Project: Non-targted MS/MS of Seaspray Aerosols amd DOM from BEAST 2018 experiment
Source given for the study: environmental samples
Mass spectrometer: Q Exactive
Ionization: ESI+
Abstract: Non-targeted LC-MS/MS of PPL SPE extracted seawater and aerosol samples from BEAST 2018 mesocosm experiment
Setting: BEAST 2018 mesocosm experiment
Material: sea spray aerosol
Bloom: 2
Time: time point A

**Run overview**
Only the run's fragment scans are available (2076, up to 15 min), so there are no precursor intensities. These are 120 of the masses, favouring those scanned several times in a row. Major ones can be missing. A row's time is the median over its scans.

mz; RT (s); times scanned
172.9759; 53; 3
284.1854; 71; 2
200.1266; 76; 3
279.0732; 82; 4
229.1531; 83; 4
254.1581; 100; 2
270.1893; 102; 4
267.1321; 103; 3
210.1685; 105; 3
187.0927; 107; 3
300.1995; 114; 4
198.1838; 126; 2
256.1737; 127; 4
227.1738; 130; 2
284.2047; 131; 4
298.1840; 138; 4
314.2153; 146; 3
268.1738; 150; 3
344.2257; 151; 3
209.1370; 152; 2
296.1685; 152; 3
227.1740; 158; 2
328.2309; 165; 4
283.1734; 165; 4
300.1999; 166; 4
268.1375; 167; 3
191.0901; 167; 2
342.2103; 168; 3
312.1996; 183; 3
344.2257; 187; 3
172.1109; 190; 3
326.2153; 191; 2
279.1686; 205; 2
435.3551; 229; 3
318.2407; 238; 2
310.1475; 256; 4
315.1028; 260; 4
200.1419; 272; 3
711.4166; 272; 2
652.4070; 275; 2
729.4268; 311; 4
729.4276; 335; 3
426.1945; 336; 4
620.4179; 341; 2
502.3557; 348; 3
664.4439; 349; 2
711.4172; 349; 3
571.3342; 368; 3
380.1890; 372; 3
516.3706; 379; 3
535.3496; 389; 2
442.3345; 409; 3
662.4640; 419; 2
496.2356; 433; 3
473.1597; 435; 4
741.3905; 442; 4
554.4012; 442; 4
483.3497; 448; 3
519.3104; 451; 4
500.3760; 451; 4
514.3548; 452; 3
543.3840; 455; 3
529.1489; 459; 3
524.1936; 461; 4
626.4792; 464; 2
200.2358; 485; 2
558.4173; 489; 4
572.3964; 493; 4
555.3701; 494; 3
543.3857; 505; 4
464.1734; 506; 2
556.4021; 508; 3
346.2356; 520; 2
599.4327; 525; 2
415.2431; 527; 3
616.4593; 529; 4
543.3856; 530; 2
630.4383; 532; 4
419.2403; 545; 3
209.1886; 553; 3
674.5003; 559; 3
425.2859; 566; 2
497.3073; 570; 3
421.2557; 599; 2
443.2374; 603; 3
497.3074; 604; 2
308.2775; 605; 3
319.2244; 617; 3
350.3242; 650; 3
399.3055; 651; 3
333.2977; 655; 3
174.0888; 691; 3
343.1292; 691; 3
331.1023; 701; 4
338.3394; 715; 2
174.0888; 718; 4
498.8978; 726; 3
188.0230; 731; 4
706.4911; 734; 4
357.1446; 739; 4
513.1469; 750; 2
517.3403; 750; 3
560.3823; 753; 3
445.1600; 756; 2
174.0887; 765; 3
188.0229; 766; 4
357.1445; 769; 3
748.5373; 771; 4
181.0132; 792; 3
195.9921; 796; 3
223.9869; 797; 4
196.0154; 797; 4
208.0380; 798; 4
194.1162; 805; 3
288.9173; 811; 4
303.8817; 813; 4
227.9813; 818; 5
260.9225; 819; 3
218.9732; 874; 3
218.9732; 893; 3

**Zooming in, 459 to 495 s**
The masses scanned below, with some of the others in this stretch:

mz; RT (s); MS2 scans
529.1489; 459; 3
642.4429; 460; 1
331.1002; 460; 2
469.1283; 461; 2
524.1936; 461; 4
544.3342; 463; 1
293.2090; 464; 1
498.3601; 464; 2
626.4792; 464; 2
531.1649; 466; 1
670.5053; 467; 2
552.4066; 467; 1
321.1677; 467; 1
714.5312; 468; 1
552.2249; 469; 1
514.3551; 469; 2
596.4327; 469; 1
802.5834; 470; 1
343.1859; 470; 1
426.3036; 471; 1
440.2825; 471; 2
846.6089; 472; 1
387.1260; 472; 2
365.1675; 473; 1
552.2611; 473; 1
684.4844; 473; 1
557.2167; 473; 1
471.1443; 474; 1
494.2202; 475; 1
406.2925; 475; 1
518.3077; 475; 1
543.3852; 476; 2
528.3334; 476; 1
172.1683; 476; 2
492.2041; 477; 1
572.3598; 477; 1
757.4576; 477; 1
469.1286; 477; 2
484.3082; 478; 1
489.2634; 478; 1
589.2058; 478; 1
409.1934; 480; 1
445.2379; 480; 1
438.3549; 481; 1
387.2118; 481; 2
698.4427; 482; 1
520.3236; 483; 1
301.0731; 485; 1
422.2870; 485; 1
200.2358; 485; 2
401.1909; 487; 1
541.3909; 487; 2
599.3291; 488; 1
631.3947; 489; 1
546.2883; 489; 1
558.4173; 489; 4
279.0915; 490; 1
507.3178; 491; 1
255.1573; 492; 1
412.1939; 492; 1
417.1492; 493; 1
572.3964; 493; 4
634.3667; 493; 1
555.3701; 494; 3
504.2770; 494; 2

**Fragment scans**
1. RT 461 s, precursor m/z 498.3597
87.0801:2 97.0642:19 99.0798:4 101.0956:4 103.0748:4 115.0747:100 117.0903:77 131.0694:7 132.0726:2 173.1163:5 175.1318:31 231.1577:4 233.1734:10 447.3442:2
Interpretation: C24H52NO9+; most likely C24H48O9 as [M+NH4]+. No structure assigned. (p = 0.92).
Annotated peaks:
- 233.1734: C12H25O4+
- 231.1577: C12H23O4+
- 175.1318: C9H19O3+
- 173.1163: C9H17O3+
- 131.0694: C6H11O3+
- 117.0903: C6H13O2+
- 115.0747: C6H11O2+
- 103.0748: C5H11O2+
- 99.0798: C6H11O+
- 97.0642: C6H9O+

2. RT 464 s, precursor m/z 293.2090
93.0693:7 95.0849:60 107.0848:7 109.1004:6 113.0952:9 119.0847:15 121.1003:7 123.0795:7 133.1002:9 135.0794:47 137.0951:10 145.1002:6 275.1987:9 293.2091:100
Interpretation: Ion formula C18H29O3+; adduct and structure open. (p = 1.00).
Annotated peaks:
- 293.2091: precursor
- 275.1987: C18H27O2+ (H2O lost)
- 145.1002: C11H13+ (C7H16O3 lost)
- 137.0951: C9H13O+ (C9H16O2 lost)
- 135.0794: C9H11O+ (C9H18O2 lost)
- 133.1002: C10H13+ (C8H16O3 lost)
- 123.0795: C8H11O+ (C10H18O2 lost)
- 121.1003: C9H13+ (C9H16O3 lost)
- 119.0847: C9H11+ (C9H18O3 lost)
- 113.0952: C7H13O+ (C11H16O2 lost)
- 109.1004: C8H13+ (C10H16O3 lost)
- 107.0848: C8H11+ (C10H18O3 lost)
- 95.0849: C7H11+ (C11H18O3 lost)
- 93.0693: C7H9+

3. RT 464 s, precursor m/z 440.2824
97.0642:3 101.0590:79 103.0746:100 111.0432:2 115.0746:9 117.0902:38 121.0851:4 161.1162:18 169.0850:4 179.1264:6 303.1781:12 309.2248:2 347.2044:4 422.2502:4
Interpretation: C20H42NO9+; most likely C20H38O9 as [M+NH4]+. No structure assigned. (p = 0.96).
Annotated peaks:
- 179.1264: C8H19O4+
- 169.0850: C9H13O3+
- 161.1162: C8H17O3+
- 121.0851: C5H13O3+
- 117.0902: C6H13O2+
- 115.0746: C6H11O2+
- 103.0746: C5H11O2+
- 101.0590: C5H9O2+

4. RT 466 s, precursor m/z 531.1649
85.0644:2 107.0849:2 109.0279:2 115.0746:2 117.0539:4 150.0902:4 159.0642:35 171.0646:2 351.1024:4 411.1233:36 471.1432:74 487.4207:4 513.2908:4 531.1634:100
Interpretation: C21H32NaO14+; most likely C21H32O14 as [M+Na]+. No structure assigned. (p = 0.98).
Annotated peaks:
- 531.1634: precursor
- 471.1432: C19H28NaO12+ (C2H4O2 lost)
- 411.1233: C17H24NaO10+ (C4H8O4 lost)
- 351.1024: C15H20NaO8+ (C6H12O6 lost)
- 159.0642: C7H11O4+
- 117.0539: C5H9O3+

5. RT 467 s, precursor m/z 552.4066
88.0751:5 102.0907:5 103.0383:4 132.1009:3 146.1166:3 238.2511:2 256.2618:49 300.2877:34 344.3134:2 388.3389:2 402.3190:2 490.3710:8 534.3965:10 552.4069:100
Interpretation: Best ion formula, uncertain: C28H58NO9+. (p = 0.65).
Annotated peaks:
- 552.4069: precursor
- 534.3965: C28H56NO8+ (H2O lost)
- 490.3710: C26H52NO7+ (C2H6O2 lost)
- 300.2877: C18H38NO2+
- 256.2618: C16H34NO+
- 146.1166: C7H16NO2+
- 132.1009: C6H14NO2+
- 103.0383: C4H7O3+
- 102.0907: C5H12NO+
- 88.0751: C4H10NO+

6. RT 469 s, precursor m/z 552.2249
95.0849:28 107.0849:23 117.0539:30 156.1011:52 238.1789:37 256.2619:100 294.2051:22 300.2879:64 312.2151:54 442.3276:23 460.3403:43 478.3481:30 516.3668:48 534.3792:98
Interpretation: Best ion formula, uncertain: C23H38NO14+. (p = 0.58).
Annotated peaks:
- 312.2151: C17H30NO4+
- 294.2051: C17H28NO3+
- 256.2619: C16H34NO+
- 238.1789: C14H24NO2+
- 156.1011: C8H14NO2+
- 117.0539: C5H9O3+
- 107.0849: C8H11+
- 95.0849: C7H11+

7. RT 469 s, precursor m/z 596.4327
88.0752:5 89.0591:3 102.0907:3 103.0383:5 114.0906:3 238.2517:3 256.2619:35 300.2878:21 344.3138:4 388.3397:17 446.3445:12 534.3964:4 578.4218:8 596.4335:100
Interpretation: C30H62NO10+; most likely C30H61NO10 as [M+H]+. No structure assigned. (p = 0.76).
Possible structures for C30H61NO10 [M+H]+ (probability):
- CCCCCCCCCCCCN(CCOCCOCCOCCO)CCOCCOCCOCCOCC(=O)O (in silico): 0.16
- not listed: 0.84
Annotated peaks:
- 596.4335: precursor
- 578.4218: C30H60NO9+ (H2O lost)
- 534.3964: C28H56NO8+ (C2H6O2 lost)
- 446.3445: C24H48NO6+ (C6H14O4 lost)
- 388.3397: C22H46NO4+
- 344.3138: C20H42NO3+
- 300.2878: C18H38NO2+
- 256.2619: C16H34NO+
- 238.2517: C16H32N+
- 114.0906: C6H12NO+
- 103.0383: C4H7O3+
- 102.0907: C5H12NO+
- 89.0591: C4H9O2+
- 88.0752: C4H10NO+

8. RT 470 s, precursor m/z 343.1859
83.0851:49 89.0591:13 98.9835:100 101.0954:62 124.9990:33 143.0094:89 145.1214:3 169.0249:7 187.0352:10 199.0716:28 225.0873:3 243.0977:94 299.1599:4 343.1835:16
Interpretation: [M+H]+ of C14H31O7P; a weak lead is bis(2-butoxyethyl) 2-hydroxyethyl phosphate, CCCCOCCOP(=O)(OCCO)OCCOCCCC or something close to it. (p = 0.52). Likely class: Organic phosphoric acids and derivatives.
Possible structures for C14H31O7P [M+H]+ (probability):
- bis(2-butoxyethyl) 2-hydroxyethyl phosphate, CCCCOCCOP(=O)(OCCO)OCCOCCCC: 0.48
- CCCCOCCOCCOP(=O)(O)OCCOCCCC (in silico): 0.05
- not listed: 0.47
Annotated peaks:
- 343.1835: precursor
- 243.0977: C8H20O6P+ (C6H12O lost)
- 199.0716: C6H16O5P+ (C8H16O2 lost)
- 187.0352: C4H12O6P+ (C10H20O lost)
- 169.0249: C4H10O5P+ (C10H22O2 lost)
- 143.0094: C2H8O5P+
- 124.9990: C2H6O4P+
- 101.0954: C6H13O+
- 98.9835: H4O4P+
- 89.0591: C4H9O2+
- 83.0851: C6H11+

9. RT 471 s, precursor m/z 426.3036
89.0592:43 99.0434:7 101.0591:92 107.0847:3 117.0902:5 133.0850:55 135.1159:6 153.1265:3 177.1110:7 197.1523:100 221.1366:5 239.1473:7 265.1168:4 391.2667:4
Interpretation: C20H44NO8+; most likely C20H40O8 as [M+NH4]+. No structure assigned. (p = 0.97). Likely class: Fatty Acyls.
Annotated peaks:
- 391.2667: C20H39O7+ (H2O + NH3 lost)
- 239.1473: C10H23O6+ (C10H21NO2 lost)
- 221.1366: C10H21O5+
- 197.1523: C12H21O2+
- 177.1110: C8H17O4+
- 135.1159: C10H15+
- 133.0850: C6H13O3+
- 117.0902: C6H13O2+
- 101.0591: C5H9O2+
- 99.0434: C5H7O2+
- 89.0592: C4H9O2+

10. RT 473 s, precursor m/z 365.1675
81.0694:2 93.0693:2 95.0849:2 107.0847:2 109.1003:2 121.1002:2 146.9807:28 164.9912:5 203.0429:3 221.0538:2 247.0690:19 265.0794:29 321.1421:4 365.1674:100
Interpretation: Elutes with scan 8, and together they fit one molecule, C14H31O7P, as [M+H]+ there and [M+Na]+ here. The ion is then C14H31NaO7P+.
Possible structures for C14H31O7P [M+Na]+ (probability):
- bis(2-butoxyethyl) 2-hydroxyethyl phosphate, CCCCOCCOP(=O)(OCCO)OCCOCCCC: 0.47
- not listed: 0.53
Annotated peaks:
- 365.1674: precursor
- 321.1421: C12H27NaO6P+ (C2H4O lost)
- 265.0794: C8H19NaO6P+ (C6H12O lost)
- 247.0690: C8H17NaO5P+ (C6H14O2 lost)
- 221.0538: C6H15NaO5P+ (C8H16O2 lost)
- 203.0429: C6H13NaO4P+ (C8H18O3 lost)
- 164.9912: C2H7NaO5P+
- 146.9807: C2H5NaO4P+
- 121.1002: C9H13+
- 109.1003: C8H13+
- 107.0847: C8H11+
- 95.0849: C7H11+
- 93.0693: C7H9+
- 81.0694: C6H9+

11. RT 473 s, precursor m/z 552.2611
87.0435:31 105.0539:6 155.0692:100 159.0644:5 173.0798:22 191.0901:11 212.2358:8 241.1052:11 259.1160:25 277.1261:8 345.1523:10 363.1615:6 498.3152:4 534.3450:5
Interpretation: [M+NH4]+ of C24H38O13, probably CC(O)CC(=O)OC(C)CC(=O)OC(C)CC(=O)OC(C)CC(=O)OC(C)CC(=O)OC(C)CC(=O)O. (p = 0.74). Likely class: Carboxylic acids and derivatives.
Possible structures for C24H38O13 [M+NH4]+ (probability):
- CC(O)CC(=O)OC(C)CC(=O)OC(C)CC(=O)OC(C)CC(=O)OC(C)CC(=O)OC(C)CC(=O)O: 0.74
- not listed: 0.26
Annotated peaks:
- 363.1615: C16H27O9+ (C8H15NO4 lost)
- 345.1523: C16H25O8+
- 277.1261: C12H21O7+
- 259.1160: C12H19O6+
- 241.1052: C12H17O5+
- 212.2358: C14H30N+
- 191.0901: C8H15O5+
- 173.0798: C8H13O4+
- 159.0644: C7H11O4+
- 155.0692: C8H11O3+
- 105.0539: C4H9O3+
- 87.0435: C4H7O2+

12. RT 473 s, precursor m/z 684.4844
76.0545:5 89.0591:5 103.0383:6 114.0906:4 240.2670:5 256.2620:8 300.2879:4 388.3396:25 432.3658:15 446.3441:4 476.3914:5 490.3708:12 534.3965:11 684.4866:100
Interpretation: Best ion formula, uncertain: C34H70NO12+. The call may need more than this one scan. (p = 0.64).
Annotated peaks:
- 684.4866: precursor
- 534.3965: C28H56NO8+ (C6H14O4 lost)
- 490.3708: C26H52NO7+ (C8H18O5 lost)
- 476.3914: C26H54NO6+
- 446.3441: C24H48NO6+
- 432.3658: C24H50NO5+
- 388.3396: C22H46NO4+
- 300.2879: C18H38NO2+
- 256.2620: C16H34NO+
- 240.2670: C16H34N+
- 103.0383: C4H7O3+
- 89.0591: C4H9O2+

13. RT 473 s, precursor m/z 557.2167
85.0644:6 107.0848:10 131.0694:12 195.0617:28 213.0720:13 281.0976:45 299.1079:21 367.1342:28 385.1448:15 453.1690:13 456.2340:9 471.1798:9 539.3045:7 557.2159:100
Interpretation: Comes out with scan 11, and together they fit one molecule, C24H38O13, as [M+NH4]+ there and [M+Na]+ here. Tentatively CC(O)CC(=O)OC(C)CC(=O)OC(C)CC(=O)OC(C)CC(=O)OC(C)CC(=O)OC(C)CC(=O)O (C24H38O13, [M+Na]+). (p = 0.51). Likely class: Carboxylic acids and derivatives.
Possible structures for C24H38O13 [M+Na]+ (probability):
- CC(O)CC(=O)OC(C)CC(=O)OC(C)CC(=O)OC(C)CC(=O)OC(C)CC(=O)OC(C)CC(=O)O: 0.51
- not listed: 0.49
Annotated peaks:
- 557.2159: precursor
- 471.1798: C20H32NaO11+ (C4H6O2 lost)
- 453.1690: C20H30NaO10+ (C4H8O3 lost)
- 385.1448: C16H26NaO9+ (C8H12O4 lost)
- 367.1342: C16H24NaO8+ (C8H14O5 lost)
- 299.1079: C12H20NaO7+
- 281.0976: C12H18NaO6+
- 213.0720: C8H14NaO5+
- 195.0617: C8H12NaO4+
- 131.0694: C6H11O3+
- 107.0848: C8H11+
- 85.0644: C5H9O+

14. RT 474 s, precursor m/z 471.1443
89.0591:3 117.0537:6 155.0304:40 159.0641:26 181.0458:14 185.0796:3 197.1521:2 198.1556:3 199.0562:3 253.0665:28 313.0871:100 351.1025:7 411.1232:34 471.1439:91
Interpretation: C19H28NaO12+; most likely C19H28O12 as [M+Na]+. No structure assigned. (p = 0.99). Likely class: Carboxylic acids and derivatives.
Annotated peaks:
- 471.1439: precursor
- 411.1232: C17H24NaO10+ (C2H4O2 lost)
- 351.1025: C15H20NaO8+ (C4H8O4 lost)
- 313.0871: C12H18NaO8+ (C7H10O4 lost)
- 253.0665: C10H14NaO6+
- 181.0458: C7H10NaO4+
- 159.0641: C7H11O4+
- 155.0304: C5H8NaO4+
- 117.0537: C5H9O3+

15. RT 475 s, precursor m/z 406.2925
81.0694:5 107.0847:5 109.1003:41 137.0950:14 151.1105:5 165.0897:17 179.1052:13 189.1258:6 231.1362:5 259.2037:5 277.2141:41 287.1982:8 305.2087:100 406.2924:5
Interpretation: Ion formula C24H40NO4+; adduct and structure open. (p = 0.94).
Annotated peaks:
- 406.2924: precursor
- 305.2087: C19H29O3+ (C5H11NO lost)
- 287.1982: C19H27O2+ (C5H13NO2 lost)
- 277.2141: C18H29O2+ (C6H11NO2 lost)
- 259.2037: C18H27O+ (C6H13NO3 lost)
- 231.1362: C15H19O2+ (C9H21NO2 lost)
- 189.1258: C13H17O+
- 179.1052: C11H15O2+
- 165.0897: C10H13O2+
- 151.1105: C10H15O+
- 137.0950: C9H13O+
- 109.1003: C8H13+
- 107.0847: C8H11+
- 81.0694: C6H9+

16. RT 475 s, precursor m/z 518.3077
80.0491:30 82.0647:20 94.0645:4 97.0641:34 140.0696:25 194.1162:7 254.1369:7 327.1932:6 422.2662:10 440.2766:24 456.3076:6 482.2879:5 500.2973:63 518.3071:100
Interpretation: Ion formula C29H44NO7+; adduct and structure open. (p = 0.98).
Annotated peaks:
- 518.3071: precursor
- 500.2973: C29H42NO6+ (H2O lost)
- 482.2879: C29H40NO5+ (2 H2O lost)
- 456.3076: C28H42NO4+ (CH2O3 lost)
- 440.2766: C27H38NO4+ (C2H6O3 lost)
- 422.2662: C27H36NO3+
- 327.1932: C21H27O3+ (C8H17NO4 lost)
- 254.1369: C13H20NO4+
- 194.1162: C11H16NO2+
- 140.0696: C7H10NO2+
- 97.0641: C6H9O+
- 94.0645: C6H8N+
- 82.0647: C5H8N+
- 80.0491: C5H6N+

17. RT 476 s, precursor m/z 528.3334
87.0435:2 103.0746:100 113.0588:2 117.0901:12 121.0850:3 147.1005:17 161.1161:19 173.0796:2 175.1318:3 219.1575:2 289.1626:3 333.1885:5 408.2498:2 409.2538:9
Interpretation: C24H50NO11+; most likely C24H46O11 as [M+NH4]+. No structure assigned. (p = 0.99).
Annotated peaks:
- 161.1161: C8H17O3+
- 147.1005: C7H15O3+
- 117.0901: C6H13O2+
- 103.0746: C5H11O2+

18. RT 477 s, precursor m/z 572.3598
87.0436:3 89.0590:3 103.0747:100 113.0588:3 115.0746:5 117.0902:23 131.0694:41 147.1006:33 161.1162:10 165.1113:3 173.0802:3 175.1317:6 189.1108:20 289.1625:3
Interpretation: C26H54NO12+; most likely C26H50O12 as [M+NH4]+. No structure assigned. (p = 0.96).
Possible structures for C26H50O12 [M+NH4]+ (probability):
- C#CCOCCOCCOCCOCCOCCOCCOCCOCCOCCOCCOCCOC: 0.12
- not listed: 0.88
Annotated peaks:
- 189.1108: C9H17O4+
- 175.1317: C9H19O3+
- 161.1162: C8H17O3+
- 147.1006: C7H15O3+
- 131.0694: C6H11O3+
- 117.0902: C6H13O2+
- 115.0746: C6H11O2+
- 103.0747: C5H11O2+

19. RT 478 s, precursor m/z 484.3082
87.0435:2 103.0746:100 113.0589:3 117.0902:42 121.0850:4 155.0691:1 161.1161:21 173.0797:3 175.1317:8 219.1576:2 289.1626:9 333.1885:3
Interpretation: C22H46NO10+; most likely C22H42O10 as [M+NH4]+. No structure assigned. (p = 0.96).
Annotated peaks:
- 175.1317: C9H19O3+
- 161.1161: C8H17O3+
- 117.0902: C6H13O2+
- 103.0746: C5H11O2+

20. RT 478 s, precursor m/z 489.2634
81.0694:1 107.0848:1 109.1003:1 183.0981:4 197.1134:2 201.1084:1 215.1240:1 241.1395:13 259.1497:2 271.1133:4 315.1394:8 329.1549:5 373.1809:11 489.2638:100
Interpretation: Appears at about the same time as scan 19, and together they fit one molecule, C22H42O10, as [M+NH4]+ there and [M+Na]+ here. So this ion is probably C22H42NaO10+.
Annotated peaks:
- 489.2638: precursor
- 373.1809: C16H30NaO8+ (C6H12O2 lost)
- 329.1549: C14H26NaO7+ (C8H16O3 lost)
- 315.1394: C13H24NaO7+ (C9H18O3 lost)
- 271.1133: C11H20NaO6+
- 259.1497: C11H24NaO5+
- 241.1395: C11H22NaO4+
- 215.1240: C9H20NaO4+
- 201.1084: C8H18NaO4+
- 197.1134: C9H18NaO3+
- 183.0981: C8H16NaO3+
- 109.1003: C8H13+
- 107.0848: C8H11+
- 81.0694: C6H9+

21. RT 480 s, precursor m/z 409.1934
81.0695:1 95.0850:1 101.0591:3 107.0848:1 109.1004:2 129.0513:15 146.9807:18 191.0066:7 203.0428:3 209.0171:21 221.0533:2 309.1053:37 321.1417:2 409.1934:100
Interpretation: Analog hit: a known compound | CCCCOCCOP(=O)(OCCOCCCC)OCCOCCC(C)O | [M+Na]+ | delta -28.0313 | -C2H4. Likely C16H35O8P, observed as [M+Na]+. The formula is firmer than the structure.
Annotated peaks:
- 409.1934: precursor
- 321.1417: C12H27NaO6P+ (C4H8O2 lost)
- 309.1053: C10H23NaO7P+ (C6H12O lost)
- 221.0533: C6H15NaO5P+ (C10H20O3 lost)
- 209.0171: C4H11NaO6P+
- 203.0428: C6H13NaO4P+
- 191.0066: C4H9NaO5P+
- 146.9807: C2H5NaO4P+
- 129.0513: C4H10NaO3+

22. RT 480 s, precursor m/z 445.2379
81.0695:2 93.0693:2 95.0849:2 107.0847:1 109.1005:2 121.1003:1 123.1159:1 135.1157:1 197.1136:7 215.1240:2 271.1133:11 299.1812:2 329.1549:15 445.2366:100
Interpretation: Best ion formula, uncertain: C20H38NaO9+. (p = 0.65).
Annotated peaks:
- 445.2366: precursor
- 329.1549: C14H26NaO7+ (C6H12O2 lost)
- 299.1812: C14H28NaO5+ (C6H10O4 lost)
- 271.1133: C11H20NaO6+ (C9H18O3 lost)
- 215.1240: C9H20NaO4+
- 197.1136: C9H18NaO3+
- 135.1157: C10H15+
- 123.1159: C9H15+
- 121.1003: C9H13+
- 109.1005: C8H13+
- 107.0847: C8H11+
- 95.0849: C7H11+
- 93.0693: C7H9+
- 81.0695: C6H9+

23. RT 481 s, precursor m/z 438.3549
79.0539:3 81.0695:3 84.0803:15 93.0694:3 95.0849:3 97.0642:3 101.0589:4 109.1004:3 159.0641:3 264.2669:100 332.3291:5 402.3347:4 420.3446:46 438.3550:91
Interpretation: Ion formula C26H48NO4+; adduct and structure open. (p = 0.99).
Annotated peaks:
- 438.3550: precursor
- 420.3446: C26H46NO3+ (H2O lost)
- 332.3291: C23H42N+ (C3H6O4 lost)
- 264.2669: C18H34N+ (C8H14O4 lost)
- 101.0589: C5H9O2+
- 84.0803: C5H10N+

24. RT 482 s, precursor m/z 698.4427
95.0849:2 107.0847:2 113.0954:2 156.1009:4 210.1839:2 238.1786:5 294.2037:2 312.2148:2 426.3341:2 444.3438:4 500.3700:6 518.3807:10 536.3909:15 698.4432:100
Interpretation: Best ion formula, uncertain: C37H64NO11+. (p = 0.88).
Annotated peaks:
- 698.4432: precursor
- 536.3909: C31H54NO6+ (C6H10O5 lost)
- 518.3807: C31H52NO5+ (C6H12O6 lost)
- 500.3700: C31H50NO4+ (C6H14O7 lost)
- 444.3438: C28H46NO3+
- 426.3341: C28H44NO2+
- 312.2148: C17H30NO4+
- 294.2037: C17H28NO3+
- 238.1786: C14H24NO2+
- 210.1839: C13H24NO+
- 156.1009: C8H14NO2+
- 113.0954: C7H13O+
- 107.0847: C8H11+
- 95.0849: C7H11+

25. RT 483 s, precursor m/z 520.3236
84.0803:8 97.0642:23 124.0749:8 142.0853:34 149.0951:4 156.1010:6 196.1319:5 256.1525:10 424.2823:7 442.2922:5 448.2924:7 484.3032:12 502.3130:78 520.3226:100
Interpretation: Ion formula C29H46NO7+; adduct and structure open. (p = 0.93).
Annotated peaks:
- 520.3226: precursor
- 502.3130: C29H44NO6+ (H2O lost)
- 484.3032: C29H42NO5+ (2 H2O lost)
- 442.2922: C27H40NO4+ (C2H6O3 lost)
- 424.2823: C27H38NO3+
- 256.1525: C13H22NO4+
- 196.1319: C11H18NO2+
- 156.1010: C8H14NO2+
- 149.0951: C10H13O+
- 142.0853: C7H12NO2+
- 124.0749: C7H10NO+
- 97.0642: C6H9O+
- 84.0803: C5H10N+

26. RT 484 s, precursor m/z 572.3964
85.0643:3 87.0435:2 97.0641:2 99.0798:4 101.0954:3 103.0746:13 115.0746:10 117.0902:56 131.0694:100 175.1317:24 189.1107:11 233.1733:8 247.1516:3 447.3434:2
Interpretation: C27H58NO11+; most likely C27H54O11 as [M+NH4]+. No structure assigned. (p = 0.97). Likely class: Organooxygen compounds.
Possible structures for C27H54O11 [M+NH4]+ (probability):
- CC(O)COC(C)COC(C)COC(C)COC(C)COC(C)COC(C)COC(C)COC(C)C(=O)O (in silico): 0.21
- CC(O)COC(C)COC(C)COC(C)C(=O)OC(C)COC(C)COC(C)COC(C)COC(C)CO: 0.06
- CC(O)COC(C)COC(C)COC(C)COC(C)COC(C)COC(C)COC(C)COCCC(=O)O: 0.04
- not listed: 0.69
Annotated peaks:
- 233.1733: C12H25O4+
- 189.1107: C9H17O4+
- 175.1317: C9H19O3+
- 131.0694: C6H11O3+
- 117.0902: C6H13O2+
- 115.0746: C6H11O2+
- 103.0746: C5H11O2+

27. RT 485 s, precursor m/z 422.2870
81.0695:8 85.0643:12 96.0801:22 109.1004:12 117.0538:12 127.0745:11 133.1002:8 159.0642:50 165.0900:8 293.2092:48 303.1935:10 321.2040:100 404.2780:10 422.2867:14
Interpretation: Ion formula C24H40NO5+; adduct and structure open. (p = 0.96).
Annotated peaks:
- 422.2867: precursor
- 404.2780: C24H38NO4+ (H2O lost)
- 321.2040: C19H29O4+ (C5H11NO lost)
- 303.1935: C19H27O3+ (C5H13NO2 lost)
- 293.2092: C18H29O3+ (C6H11NO2 lost)
- 165.0900: C10H13O2+
- 159.0642: C7H11O4+
- 133.1002: C10H13+
- 127.0745: C7H11O2+
- 117.0538: C5H9O3+
- 109.1004: C8H13+
- 96.0801: C6H10N+
- 85.0643: C5H9O+
- 81.0695: C6H9+

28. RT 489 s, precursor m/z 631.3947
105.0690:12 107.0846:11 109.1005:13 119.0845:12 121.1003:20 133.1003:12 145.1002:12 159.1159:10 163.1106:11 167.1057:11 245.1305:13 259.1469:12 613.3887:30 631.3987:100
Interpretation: C40H55O6+; most likely C40H54O6 as [M+H]+. No structure assigned. (p = 0.74). Likely class: Prenol lipids.
Annotated peaks:
- 631.3987: precursor
- 259.1469: C20H19+
- 245.1305: C19H17+
- 167.1057: C10H15O2+
- 163.1106: C11H15O+
- 159.1159: C12H15+
- 145.1002: C11H13+
- 133.1003: C10H13+
- 121.1003: C9H13+
- 119.0845: C9H11+
- 109.1005: C8H13+
- 107.0846: C8H11+
- 105.0690: C8H9+

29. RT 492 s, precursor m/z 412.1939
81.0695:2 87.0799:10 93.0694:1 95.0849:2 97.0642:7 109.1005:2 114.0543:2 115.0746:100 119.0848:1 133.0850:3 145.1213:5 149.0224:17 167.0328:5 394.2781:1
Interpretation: C20H30NO8+; most likely C20H26O8 as [M+NH4]+. No structure assigned. (p = 0.86).
Annotated peaks:
- 167.0328: C8H7O4+
- 149.0224: C8H5O3+
- 145.1213: C8H17O2+
- 115.0746: C6H11O2+
- 97.0642: C6H9O+
- 87.0799: C5H11O+

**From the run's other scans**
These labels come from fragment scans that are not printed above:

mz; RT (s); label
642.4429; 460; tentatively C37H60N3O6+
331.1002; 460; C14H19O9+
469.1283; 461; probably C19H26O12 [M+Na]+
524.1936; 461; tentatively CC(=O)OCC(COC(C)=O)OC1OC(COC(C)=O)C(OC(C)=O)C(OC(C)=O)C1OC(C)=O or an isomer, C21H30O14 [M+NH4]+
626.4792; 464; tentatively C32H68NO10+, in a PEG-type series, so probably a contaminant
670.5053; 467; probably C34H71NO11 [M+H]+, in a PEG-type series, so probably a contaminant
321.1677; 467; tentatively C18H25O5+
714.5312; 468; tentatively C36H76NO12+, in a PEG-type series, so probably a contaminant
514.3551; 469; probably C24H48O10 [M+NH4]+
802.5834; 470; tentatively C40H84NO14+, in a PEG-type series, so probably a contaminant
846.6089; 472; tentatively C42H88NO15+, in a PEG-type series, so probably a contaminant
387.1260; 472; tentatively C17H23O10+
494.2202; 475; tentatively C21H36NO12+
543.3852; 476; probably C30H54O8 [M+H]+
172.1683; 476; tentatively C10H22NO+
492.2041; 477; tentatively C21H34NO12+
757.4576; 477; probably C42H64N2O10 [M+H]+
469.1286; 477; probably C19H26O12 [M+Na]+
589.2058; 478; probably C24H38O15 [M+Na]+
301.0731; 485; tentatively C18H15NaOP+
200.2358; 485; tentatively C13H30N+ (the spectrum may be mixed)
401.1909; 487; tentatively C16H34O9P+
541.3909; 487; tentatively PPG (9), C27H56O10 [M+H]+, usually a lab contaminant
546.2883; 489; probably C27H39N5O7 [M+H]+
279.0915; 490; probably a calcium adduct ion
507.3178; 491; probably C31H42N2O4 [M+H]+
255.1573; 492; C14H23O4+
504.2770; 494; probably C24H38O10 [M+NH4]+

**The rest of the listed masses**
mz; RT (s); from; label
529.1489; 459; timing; probably [M+Na]+ of the molecule that gives 524.1936 (C21H30O14)
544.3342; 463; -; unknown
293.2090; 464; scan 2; C18H29O3+
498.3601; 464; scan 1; probably C24H48O9 [M+NH4]+
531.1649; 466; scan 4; probably C21H32O14 [M+Na]+
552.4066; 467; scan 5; tentatively C28H58NO9+
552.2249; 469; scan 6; tentatively C23H38NO14+
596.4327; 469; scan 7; probably C30H61NO10 [M+H]+
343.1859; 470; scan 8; tentatively bis(2-butoxyethyl) 2-hydroxyethyl phosphate or an isomer, C14H31O7P [M+H]+, usually a lab contaminant
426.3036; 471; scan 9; probably C20H40O8 [M+NH4]+
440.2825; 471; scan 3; probably C20H38O9 [M+NH4]+
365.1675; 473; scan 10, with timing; probably [M+Na]+ of the molecule that gives 343.1859 (tentatively bis(2-butoxyethyl) 2-hydroxyethyl phosphate or an isomer), usually a lab contaminant
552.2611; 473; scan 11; likely CC(O)CC(=O)OC(C)CC(=O)OC(C)CC(=O)OC(C)CC(=O)OC(C)CC(=O)OC(C)CC(=O)O, C24H38O13 [M+NH4]+, usually a lab contaminant
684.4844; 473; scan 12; tentatively C34H70NO12+
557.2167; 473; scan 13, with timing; probably [M+Na]+ of the molecule that gives 552.2611 (C24H38O13), usually a lab contaminant
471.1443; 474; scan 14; probably C19H28O12 [M+Na]+
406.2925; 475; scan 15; C24H40NO4+
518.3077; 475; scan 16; C29H44NO7+
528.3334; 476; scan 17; probably C24H46O11 [M+NH4]+
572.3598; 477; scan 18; probably C26H50O12 [M+NH4]+
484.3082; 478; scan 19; probably C22H42O10 [M+NH4]+
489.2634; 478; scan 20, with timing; probably [M+Na]+ of the molecule that gives 484.3082 (C22H42O10)
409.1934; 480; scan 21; probably C16H35O8P [M+Na]+
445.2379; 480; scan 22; tentatively C20H38NaO9+
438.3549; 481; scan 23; C26H48NO4+
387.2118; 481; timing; probably [M+H]+ of the molecule that gives 409.1934 (C16H35O8P)
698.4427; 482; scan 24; tentatively C37H64NO11+
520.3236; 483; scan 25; C29H46NO7+
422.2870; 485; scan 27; C24H40NO5+
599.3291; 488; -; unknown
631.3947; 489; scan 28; probably C40H54O6 [M+H]+
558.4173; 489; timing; probably [M+NH4]+ of the molecule that gives 541.3909 (tentatively PPG (9)), usually a lab contaminant
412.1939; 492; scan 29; probably C20H26O8 [M+NH4]+
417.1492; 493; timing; probably [M+Na]+ of the molecule that gives 412.1939 (C20H26O8)
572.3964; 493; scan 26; probably C27H54O11 [M+NH4]+
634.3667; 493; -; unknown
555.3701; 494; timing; probably [M+H]+ of the molecule that gives 572.3964 (C27H54O11)

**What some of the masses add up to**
- At 461 s, 2 masses probably come from one molecule, tentatively CC(=O)OCC(COC(C)=O)OC1OC(COC(C)=O)C(OC(C)=O)C(OC(C)=O)C1OC(C)=O or an isomer (C21H30O14): 524.1936 [M+NH4]+ and 529.1489 [M+Na]+.
- At 470 s, 2 masses probably come from one molecule, tentatively bis(2-butoxyethyl) 2-hydroxyethyl phosphate or an isomer (C14H31O7P), usually a lab contaminant: 343.1859 [M+H]+ and 365.1675 [M+Na]+.
- At 473 s, 2 masses probably come from one molecule, likely CC(O)CC(=O)OC(C)CC(=O)OC(C)CC(=O)OC(C)CC(=O)OC(C)CC(=O)OC(C)CC(=O)O (C24H38O13), usually a lab contaminant: 552.2611 [M+NH4]+ and 557.2167 [M+Na]+.
- At 478 s, 2 masses probably come from one molecule, C22H42O10: 484.3082 [M+NH4]+ and 489.2634 [M+Na]+.
- At 480 s, 2 masses probably come from one molecule, C16H35O8P: 409.1934 [M+Na]+ and 387.2118 [M+H]+.
- At 487 s, 2 masses probably come from one molecule, tentatively PPG (9) (C27H56O10), usually a lab contaminant: 541.3909 [M+H]+ and 558.4173 [M+NH4]+.
- At 492 s, 2 masses probably come from one molecule, C20H26O8: 412.1939 [M+NH4]+ and 417.1492 [M+Na]+.
- At 493 s, 2 masses probably come from one molecule, C27H54O11: 572.3964 [M+NH4]+ and 555.3701 [M+H]+.